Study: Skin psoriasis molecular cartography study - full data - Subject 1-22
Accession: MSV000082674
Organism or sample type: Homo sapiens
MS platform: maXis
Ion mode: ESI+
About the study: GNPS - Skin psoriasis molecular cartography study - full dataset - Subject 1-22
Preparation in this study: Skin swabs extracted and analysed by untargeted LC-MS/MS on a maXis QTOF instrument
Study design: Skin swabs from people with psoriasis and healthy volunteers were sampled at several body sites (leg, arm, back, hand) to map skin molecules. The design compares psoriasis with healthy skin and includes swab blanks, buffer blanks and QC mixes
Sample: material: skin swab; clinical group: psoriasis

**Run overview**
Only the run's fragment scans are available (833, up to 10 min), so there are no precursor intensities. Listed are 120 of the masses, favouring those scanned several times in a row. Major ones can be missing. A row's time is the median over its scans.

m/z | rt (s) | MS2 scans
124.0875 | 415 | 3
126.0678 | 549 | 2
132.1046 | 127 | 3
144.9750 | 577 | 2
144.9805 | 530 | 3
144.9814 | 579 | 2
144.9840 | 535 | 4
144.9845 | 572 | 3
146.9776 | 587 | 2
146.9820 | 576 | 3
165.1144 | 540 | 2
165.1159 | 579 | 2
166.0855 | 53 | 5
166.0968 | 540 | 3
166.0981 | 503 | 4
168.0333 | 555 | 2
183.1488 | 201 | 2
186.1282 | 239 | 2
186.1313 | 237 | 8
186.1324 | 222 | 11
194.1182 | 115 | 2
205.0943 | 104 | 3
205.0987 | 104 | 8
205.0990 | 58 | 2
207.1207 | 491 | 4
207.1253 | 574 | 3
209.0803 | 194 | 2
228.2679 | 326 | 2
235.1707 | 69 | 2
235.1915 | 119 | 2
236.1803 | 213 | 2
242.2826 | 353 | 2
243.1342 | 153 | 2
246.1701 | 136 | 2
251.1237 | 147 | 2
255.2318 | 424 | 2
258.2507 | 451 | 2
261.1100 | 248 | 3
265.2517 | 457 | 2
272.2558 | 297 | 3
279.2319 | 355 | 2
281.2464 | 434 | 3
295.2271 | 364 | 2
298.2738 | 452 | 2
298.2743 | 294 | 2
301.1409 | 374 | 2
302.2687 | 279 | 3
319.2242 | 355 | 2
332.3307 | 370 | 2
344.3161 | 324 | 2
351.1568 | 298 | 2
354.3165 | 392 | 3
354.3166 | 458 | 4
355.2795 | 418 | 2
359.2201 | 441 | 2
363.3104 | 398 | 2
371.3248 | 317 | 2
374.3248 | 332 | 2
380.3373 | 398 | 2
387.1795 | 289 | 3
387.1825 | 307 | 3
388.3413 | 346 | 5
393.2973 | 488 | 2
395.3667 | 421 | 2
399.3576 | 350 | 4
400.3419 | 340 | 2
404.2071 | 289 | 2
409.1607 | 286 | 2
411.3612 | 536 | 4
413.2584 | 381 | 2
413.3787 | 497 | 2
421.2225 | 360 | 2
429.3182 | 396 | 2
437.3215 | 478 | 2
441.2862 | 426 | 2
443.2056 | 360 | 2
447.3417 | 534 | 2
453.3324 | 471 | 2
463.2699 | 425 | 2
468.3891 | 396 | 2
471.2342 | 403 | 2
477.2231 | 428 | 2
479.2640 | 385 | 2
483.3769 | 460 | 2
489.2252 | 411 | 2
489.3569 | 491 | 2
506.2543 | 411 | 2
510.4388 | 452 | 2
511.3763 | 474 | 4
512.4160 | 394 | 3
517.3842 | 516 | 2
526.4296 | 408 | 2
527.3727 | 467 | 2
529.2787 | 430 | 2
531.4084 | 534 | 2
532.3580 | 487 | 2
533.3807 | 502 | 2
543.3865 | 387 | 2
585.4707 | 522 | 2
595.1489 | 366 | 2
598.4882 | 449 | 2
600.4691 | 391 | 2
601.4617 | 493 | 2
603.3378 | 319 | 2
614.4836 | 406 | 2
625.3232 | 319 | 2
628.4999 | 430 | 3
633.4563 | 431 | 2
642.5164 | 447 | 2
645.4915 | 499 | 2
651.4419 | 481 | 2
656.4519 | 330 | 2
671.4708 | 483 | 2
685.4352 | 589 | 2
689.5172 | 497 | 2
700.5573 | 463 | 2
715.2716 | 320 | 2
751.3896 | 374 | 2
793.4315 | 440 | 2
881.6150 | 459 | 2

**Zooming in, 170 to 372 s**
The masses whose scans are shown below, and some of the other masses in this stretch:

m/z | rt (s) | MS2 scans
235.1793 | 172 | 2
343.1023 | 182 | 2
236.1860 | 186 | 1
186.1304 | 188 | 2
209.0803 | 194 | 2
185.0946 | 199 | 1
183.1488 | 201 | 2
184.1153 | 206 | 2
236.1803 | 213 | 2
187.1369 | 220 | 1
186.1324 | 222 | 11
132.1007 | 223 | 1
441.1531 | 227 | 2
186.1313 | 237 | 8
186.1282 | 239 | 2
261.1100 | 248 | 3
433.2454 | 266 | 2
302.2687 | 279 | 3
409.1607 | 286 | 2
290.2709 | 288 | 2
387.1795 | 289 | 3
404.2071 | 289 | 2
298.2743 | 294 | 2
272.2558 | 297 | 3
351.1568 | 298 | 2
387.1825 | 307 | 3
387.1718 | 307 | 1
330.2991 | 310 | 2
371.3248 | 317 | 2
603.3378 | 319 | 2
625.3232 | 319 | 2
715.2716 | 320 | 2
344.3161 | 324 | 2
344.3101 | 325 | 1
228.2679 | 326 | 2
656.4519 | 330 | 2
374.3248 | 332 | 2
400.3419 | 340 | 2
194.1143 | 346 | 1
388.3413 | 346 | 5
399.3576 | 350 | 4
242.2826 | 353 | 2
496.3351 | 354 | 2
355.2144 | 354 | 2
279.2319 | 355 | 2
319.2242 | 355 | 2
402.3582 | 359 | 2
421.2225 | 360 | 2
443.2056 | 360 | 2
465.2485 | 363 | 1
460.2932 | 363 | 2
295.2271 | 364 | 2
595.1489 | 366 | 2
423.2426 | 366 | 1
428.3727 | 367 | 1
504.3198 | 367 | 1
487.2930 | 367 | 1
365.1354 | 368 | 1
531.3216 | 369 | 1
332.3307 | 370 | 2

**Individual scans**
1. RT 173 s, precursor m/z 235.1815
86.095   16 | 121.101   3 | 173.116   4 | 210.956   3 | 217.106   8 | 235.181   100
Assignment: Best ion formula, uncertain: C14H23N2O+. This scan alone may not settle the call.

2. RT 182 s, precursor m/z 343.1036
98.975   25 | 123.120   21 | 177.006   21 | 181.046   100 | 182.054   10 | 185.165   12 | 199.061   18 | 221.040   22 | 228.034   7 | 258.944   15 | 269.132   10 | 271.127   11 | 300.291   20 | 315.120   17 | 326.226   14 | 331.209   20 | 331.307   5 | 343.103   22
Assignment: Composition C15H19O9+; not identified further. This scan alone may not settle the call. Some main peaks are unassigned, so the spectrum may be mixed.

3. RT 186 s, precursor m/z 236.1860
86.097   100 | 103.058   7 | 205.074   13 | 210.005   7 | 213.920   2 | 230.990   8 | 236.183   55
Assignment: By mass alone: 86.097 C5H12N+. Commonly read as 86.097 (leucine or isoleucine immonium), though other structures fit. Tentative formulas, best first: C11H26NO4+, score 0.23. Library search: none.

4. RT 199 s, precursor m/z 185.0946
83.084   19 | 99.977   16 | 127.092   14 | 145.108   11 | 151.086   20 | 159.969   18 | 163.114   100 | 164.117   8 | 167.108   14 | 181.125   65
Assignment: Formula: undetermined. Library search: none.

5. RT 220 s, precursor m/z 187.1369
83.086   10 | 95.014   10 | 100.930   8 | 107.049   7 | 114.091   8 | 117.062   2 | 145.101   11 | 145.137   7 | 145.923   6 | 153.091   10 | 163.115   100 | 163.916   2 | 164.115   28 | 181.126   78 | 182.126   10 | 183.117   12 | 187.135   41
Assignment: By mass alone: 145.101 C11H13+. Formula: undetermined. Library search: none.

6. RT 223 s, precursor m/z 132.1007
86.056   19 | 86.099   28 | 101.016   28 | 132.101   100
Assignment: Best ion formula, uncertain: C6H14NO2+. This scan alone may not settle the call.

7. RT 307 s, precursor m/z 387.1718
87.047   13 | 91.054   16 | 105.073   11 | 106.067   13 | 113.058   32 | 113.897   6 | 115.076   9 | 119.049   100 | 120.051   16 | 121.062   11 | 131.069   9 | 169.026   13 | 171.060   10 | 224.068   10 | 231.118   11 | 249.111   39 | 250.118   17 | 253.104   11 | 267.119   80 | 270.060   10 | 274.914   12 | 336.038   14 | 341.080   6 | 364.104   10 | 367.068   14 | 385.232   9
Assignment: By mass alone: 115.076 C6H11O2+, 91.054 C7H7+. Commonly read as 91.054 (benzyl or tropylium), though other structures fit. Formula: undetermined. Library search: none.

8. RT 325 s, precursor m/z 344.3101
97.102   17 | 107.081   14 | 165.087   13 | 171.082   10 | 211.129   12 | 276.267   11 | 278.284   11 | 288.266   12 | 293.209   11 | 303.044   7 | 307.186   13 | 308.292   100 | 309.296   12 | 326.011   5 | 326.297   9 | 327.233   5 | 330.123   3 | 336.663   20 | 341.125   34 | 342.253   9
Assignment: By mass alone: 107.081 C3H11N2O2+, 97.102 C7H13+. Formula: undetermined. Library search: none.

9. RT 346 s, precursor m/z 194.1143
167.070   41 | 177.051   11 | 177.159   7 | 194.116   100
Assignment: Best ion formula, uncertain: C9H17NNaO2+. This scan alone may not settle the call.

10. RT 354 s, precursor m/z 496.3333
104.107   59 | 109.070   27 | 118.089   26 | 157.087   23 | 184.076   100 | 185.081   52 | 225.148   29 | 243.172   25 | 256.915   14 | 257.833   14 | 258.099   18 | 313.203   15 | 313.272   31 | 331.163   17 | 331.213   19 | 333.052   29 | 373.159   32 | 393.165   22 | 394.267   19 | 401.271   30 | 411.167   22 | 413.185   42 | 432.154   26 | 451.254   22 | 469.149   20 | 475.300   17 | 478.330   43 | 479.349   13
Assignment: By mass alone: 157.087 C8H13O3+, 104.107 C5H14NO+. Commonly read as 104.107 (choline), though other structures fit. Formula: undetermined. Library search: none.

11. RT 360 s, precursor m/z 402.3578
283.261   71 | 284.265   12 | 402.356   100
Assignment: [M]+ of C23H48NO4; probably 2-hexadecanoyloxyethyl-bis(2-hydroxyethyl)-methylazanium, CCCCCCCCCCCCCCCC(=O)OCC[N+](C)(CCO)CCO or a near isomer. Confidence 0.70.
Peak assignments: 402.356 C23H48NO4+ (precursor); 283.261 C18H35O2+

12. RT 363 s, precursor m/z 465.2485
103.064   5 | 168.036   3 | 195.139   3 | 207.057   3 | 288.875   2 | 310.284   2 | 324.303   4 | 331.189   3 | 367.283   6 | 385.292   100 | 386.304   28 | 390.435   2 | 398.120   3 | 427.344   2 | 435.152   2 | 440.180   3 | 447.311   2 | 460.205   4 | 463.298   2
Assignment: Tentatively CCCCCCCCCCCCOCCOCCOCCOCCOS(=O)(=O)O or a related isomer (C20H42O8S, [M+Na]+). This scan alone may not settle the call. Confidence 0.60.
Peak assignments: 385.292 C20H42NaO5+ (SO3 lost); 367.283 C20H40NaO4+ (H2O4S lost)

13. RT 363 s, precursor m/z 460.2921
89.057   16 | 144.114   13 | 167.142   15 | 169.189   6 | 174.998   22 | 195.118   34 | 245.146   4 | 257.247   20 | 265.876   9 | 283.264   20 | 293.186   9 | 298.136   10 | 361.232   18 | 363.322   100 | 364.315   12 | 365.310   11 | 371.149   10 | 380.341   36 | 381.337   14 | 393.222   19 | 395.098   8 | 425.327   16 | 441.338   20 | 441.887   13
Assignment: Appears at about the same time as scan 12, and together they fit one molecule, C20H42O8S, as [M+Na]+ there and [M+NH4]+ here. So this ion is probably C20H46NO8S+.

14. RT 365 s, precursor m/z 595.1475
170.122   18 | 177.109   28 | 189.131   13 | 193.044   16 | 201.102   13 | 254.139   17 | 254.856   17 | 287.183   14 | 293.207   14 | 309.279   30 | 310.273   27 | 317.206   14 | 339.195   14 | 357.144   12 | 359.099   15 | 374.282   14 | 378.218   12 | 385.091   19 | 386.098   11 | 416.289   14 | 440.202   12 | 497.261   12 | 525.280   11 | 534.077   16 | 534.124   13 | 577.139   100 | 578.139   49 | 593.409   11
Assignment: Best ion formula, uncertain: C30H27O13+. This scan alone may not settle the call. Some main peaks are unassigned, so the spectrum may be mixed.

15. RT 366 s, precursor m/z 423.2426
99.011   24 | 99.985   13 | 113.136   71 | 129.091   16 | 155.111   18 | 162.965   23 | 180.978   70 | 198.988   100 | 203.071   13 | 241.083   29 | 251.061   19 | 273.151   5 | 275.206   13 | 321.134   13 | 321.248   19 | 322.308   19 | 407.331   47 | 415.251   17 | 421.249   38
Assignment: Best ion formula, uncertain: C20H39O7S+.

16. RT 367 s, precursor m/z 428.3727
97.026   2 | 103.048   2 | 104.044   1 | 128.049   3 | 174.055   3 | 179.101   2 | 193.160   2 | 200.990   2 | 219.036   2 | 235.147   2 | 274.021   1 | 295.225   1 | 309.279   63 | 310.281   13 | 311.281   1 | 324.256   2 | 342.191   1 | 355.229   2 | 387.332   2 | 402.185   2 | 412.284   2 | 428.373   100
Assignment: Composition C25H50NO4+; not identified further. This scan alone may not settle the call. Confidence 0.97.
Chance of each structure for C25H50NO4 [M]+: CCCCCCCCC=CCCCCCCCC(=O)OCC[N+](C)(CCO)CCO 0.10; CCCCCCCCCCCCCCCC(CC(=O)OCC[N+](C)(C)C)OC(C)=O (in silico) 0.05; something else 0.85
Peak assignments: 428.373 C25H50NO4+ (precursor); 309.279 C20H37O2+

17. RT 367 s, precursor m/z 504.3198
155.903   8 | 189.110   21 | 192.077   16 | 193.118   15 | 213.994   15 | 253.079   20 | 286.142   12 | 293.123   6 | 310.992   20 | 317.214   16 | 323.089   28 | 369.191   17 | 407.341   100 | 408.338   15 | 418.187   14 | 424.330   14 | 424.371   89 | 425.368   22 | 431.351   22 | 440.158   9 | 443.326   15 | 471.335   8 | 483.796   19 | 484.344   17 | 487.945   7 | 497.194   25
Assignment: Best ion formula, uncertain: C22H50NO9S+. This scan alone may not settle the call. Some main peaks are unassigned, so the spectrum may be mixed.

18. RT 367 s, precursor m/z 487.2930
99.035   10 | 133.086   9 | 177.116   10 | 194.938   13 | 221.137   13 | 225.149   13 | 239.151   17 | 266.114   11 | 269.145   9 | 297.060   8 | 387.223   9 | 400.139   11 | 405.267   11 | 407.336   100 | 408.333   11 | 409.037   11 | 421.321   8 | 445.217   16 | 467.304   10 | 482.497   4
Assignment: Best ion formula, uncertain: C22H47O9S+. Confidence 0.51.
Chance of each structure for C22H46O9S [M+H]+: C12-alkyl-5-ethoxy-sulfate, CCCCCCCCCCCCOCCOCCOCCOCCOCCOS(=O)(=O)O 0.38; something else 0.62
Peak assignments: 407.336 C22H47O6+ (SO3 lost); 405.267 C21H41O5S+; 225.149 C13H21O3+; 133.086 C6H13O3+

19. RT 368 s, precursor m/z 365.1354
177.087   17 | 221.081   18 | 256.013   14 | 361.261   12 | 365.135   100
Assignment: Best ion formula, uncertain: C20H22NaO5+. Confidence 0.84.
Chance of each structure for C20H22O5 [M+Na]+: COC(=O)CCCCC=C(COc1cccc2ccccc12)C(=O)O 0.37; something else 0.63
Peak assignments: 365.135 C20H22NaO5+ (precursor); 221.081 C12H13O4+; 177.087 C9H14NaO2+

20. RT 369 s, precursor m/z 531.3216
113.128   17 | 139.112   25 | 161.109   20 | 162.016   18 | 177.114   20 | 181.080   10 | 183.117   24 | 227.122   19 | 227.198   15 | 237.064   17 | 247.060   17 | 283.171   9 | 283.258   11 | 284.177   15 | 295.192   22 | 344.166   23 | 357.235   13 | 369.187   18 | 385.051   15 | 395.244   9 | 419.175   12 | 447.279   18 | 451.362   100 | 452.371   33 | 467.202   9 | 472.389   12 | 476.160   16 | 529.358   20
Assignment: Best ion formula, uncertain: C24H51O10S+. This scan alone may not settle the call.

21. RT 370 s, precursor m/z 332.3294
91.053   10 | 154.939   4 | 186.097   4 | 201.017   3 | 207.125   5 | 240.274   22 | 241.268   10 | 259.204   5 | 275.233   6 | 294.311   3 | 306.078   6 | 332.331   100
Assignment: Best ion formula, uncertain: C23H42N+.

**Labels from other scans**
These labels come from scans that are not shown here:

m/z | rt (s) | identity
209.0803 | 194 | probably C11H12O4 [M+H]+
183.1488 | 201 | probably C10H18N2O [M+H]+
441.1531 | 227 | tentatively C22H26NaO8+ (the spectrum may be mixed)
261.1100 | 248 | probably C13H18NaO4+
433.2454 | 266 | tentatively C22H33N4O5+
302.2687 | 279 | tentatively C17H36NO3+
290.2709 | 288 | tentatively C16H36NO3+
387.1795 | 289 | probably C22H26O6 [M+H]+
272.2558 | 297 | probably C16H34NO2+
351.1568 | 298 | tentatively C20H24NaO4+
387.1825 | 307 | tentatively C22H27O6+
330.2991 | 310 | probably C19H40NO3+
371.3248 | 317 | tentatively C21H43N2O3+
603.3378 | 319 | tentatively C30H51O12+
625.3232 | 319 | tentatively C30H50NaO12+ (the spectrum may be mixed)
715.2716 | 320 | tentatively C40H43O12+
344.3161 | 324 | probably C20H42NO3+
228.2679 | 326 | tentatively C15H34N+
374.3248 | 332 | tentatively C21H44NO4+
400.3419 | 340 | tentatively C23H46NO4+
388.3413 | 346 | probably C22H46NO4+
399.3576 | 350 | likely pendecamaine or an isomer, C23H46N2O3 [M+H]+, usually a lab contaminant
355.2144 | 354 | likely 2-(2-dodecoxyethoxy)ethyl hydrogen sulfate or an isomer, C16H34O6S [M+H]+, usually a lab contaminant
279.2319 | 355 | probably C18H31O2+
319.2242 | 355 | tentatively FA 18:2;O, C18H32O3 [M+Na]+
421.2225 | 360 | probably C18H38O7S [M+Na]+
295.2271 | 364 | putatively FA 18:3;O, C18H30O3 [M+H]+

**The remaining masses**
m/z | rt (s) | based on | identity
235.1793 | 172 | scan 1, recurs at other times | tentatively C14H23N2O+ (perhaps background, or a peak's tail)
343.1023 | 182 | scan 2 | probably C15H19O9+ (the spectrum may be mixed)
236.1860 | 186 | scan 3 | no label
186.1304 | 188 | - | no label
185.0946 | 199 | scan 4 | no label
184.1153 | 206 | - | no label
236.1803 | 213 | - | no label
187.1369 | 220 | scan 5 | no label
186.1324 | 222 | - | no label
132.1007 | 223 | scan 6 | tentatively C6H14NO2+
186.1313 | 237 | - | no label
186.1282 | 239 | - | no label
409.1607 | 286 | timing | probably [M+Na]+ of the molecule that gives 387.1795 (C22H26O6)
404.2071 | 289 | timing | probably [M+NH4]+ of the molecule that gives 387.1795 (C22H26O6)
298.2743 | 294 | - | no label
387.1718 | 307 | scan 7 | no label
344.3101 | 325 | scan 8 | no label
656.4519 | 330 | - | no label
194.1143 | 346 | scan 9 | tentatively C9H17NNaO2+
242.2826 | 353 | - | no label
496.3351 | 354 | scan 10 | no label
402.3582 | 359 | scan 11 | likely 2-hexadecanoyloxyethyl-bis(2-hydroxyethyl)-methylazanium or an isomer, C23H48NO4 [M]+, usually a lab contaminant
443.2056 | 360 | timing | probably [M+2Na-H]+ of the molecule that gives 421.2225 (C18H38O7S)
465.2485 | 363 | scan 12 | tentatively CCCCCCCCCCCCOCCOCCOCCOCCOS(=O)(=O)O or an isomer, C20H42O8S [M+Na]+, usually a lab contaminant
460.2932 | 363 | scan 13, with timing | probably [M+NH4]+ of the molecule that gives 465.2485 (tentatively CCCCCCCCCCCCOCCOCCOCCOCCOS(=O)(=O)O or an isomer), usually a lab contaminant
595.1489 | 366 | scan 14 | tentatively C30H27O13+ (the spectrum may be mixed)
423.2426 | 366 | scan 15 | tentatively C20H39O7S+
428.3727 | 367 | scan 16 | probably C25H50NO4+
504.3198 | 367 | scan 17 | tentatively C22H50NO9S+ (the spectrum may be mixed)
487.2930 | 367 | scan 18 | tentatively C22H47O9S+
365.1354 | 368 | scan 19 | tentatively C20H22NaO5+
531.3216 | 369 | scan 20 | tentatively C24H51O10S+
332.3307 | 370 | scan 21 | tentatively C23H42N+

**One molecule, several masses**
- At 289 s, 3 masses probably come from one molecule, C22H26O6: 387.1795 [M+H]+, 409.1607 [M+Na]+ and 404.2071 [M+NH4]+.
- At 360 s, 2 masses probably come from one molecule, C18H38O7S: 421.2225 [M+Na]+ and 443.2056 [M+2Na-H]+.
- At 363 s, 2 masses probably come from one molecule, tentatively CCCCCCCCCCCCOCCOCCOCCOCCOS(=O)(=O)O or an isomer (C20H42O8S), usually a lab contaminant: 465.2485 [M+Na]+ and 460.2932 [M+NH4]+.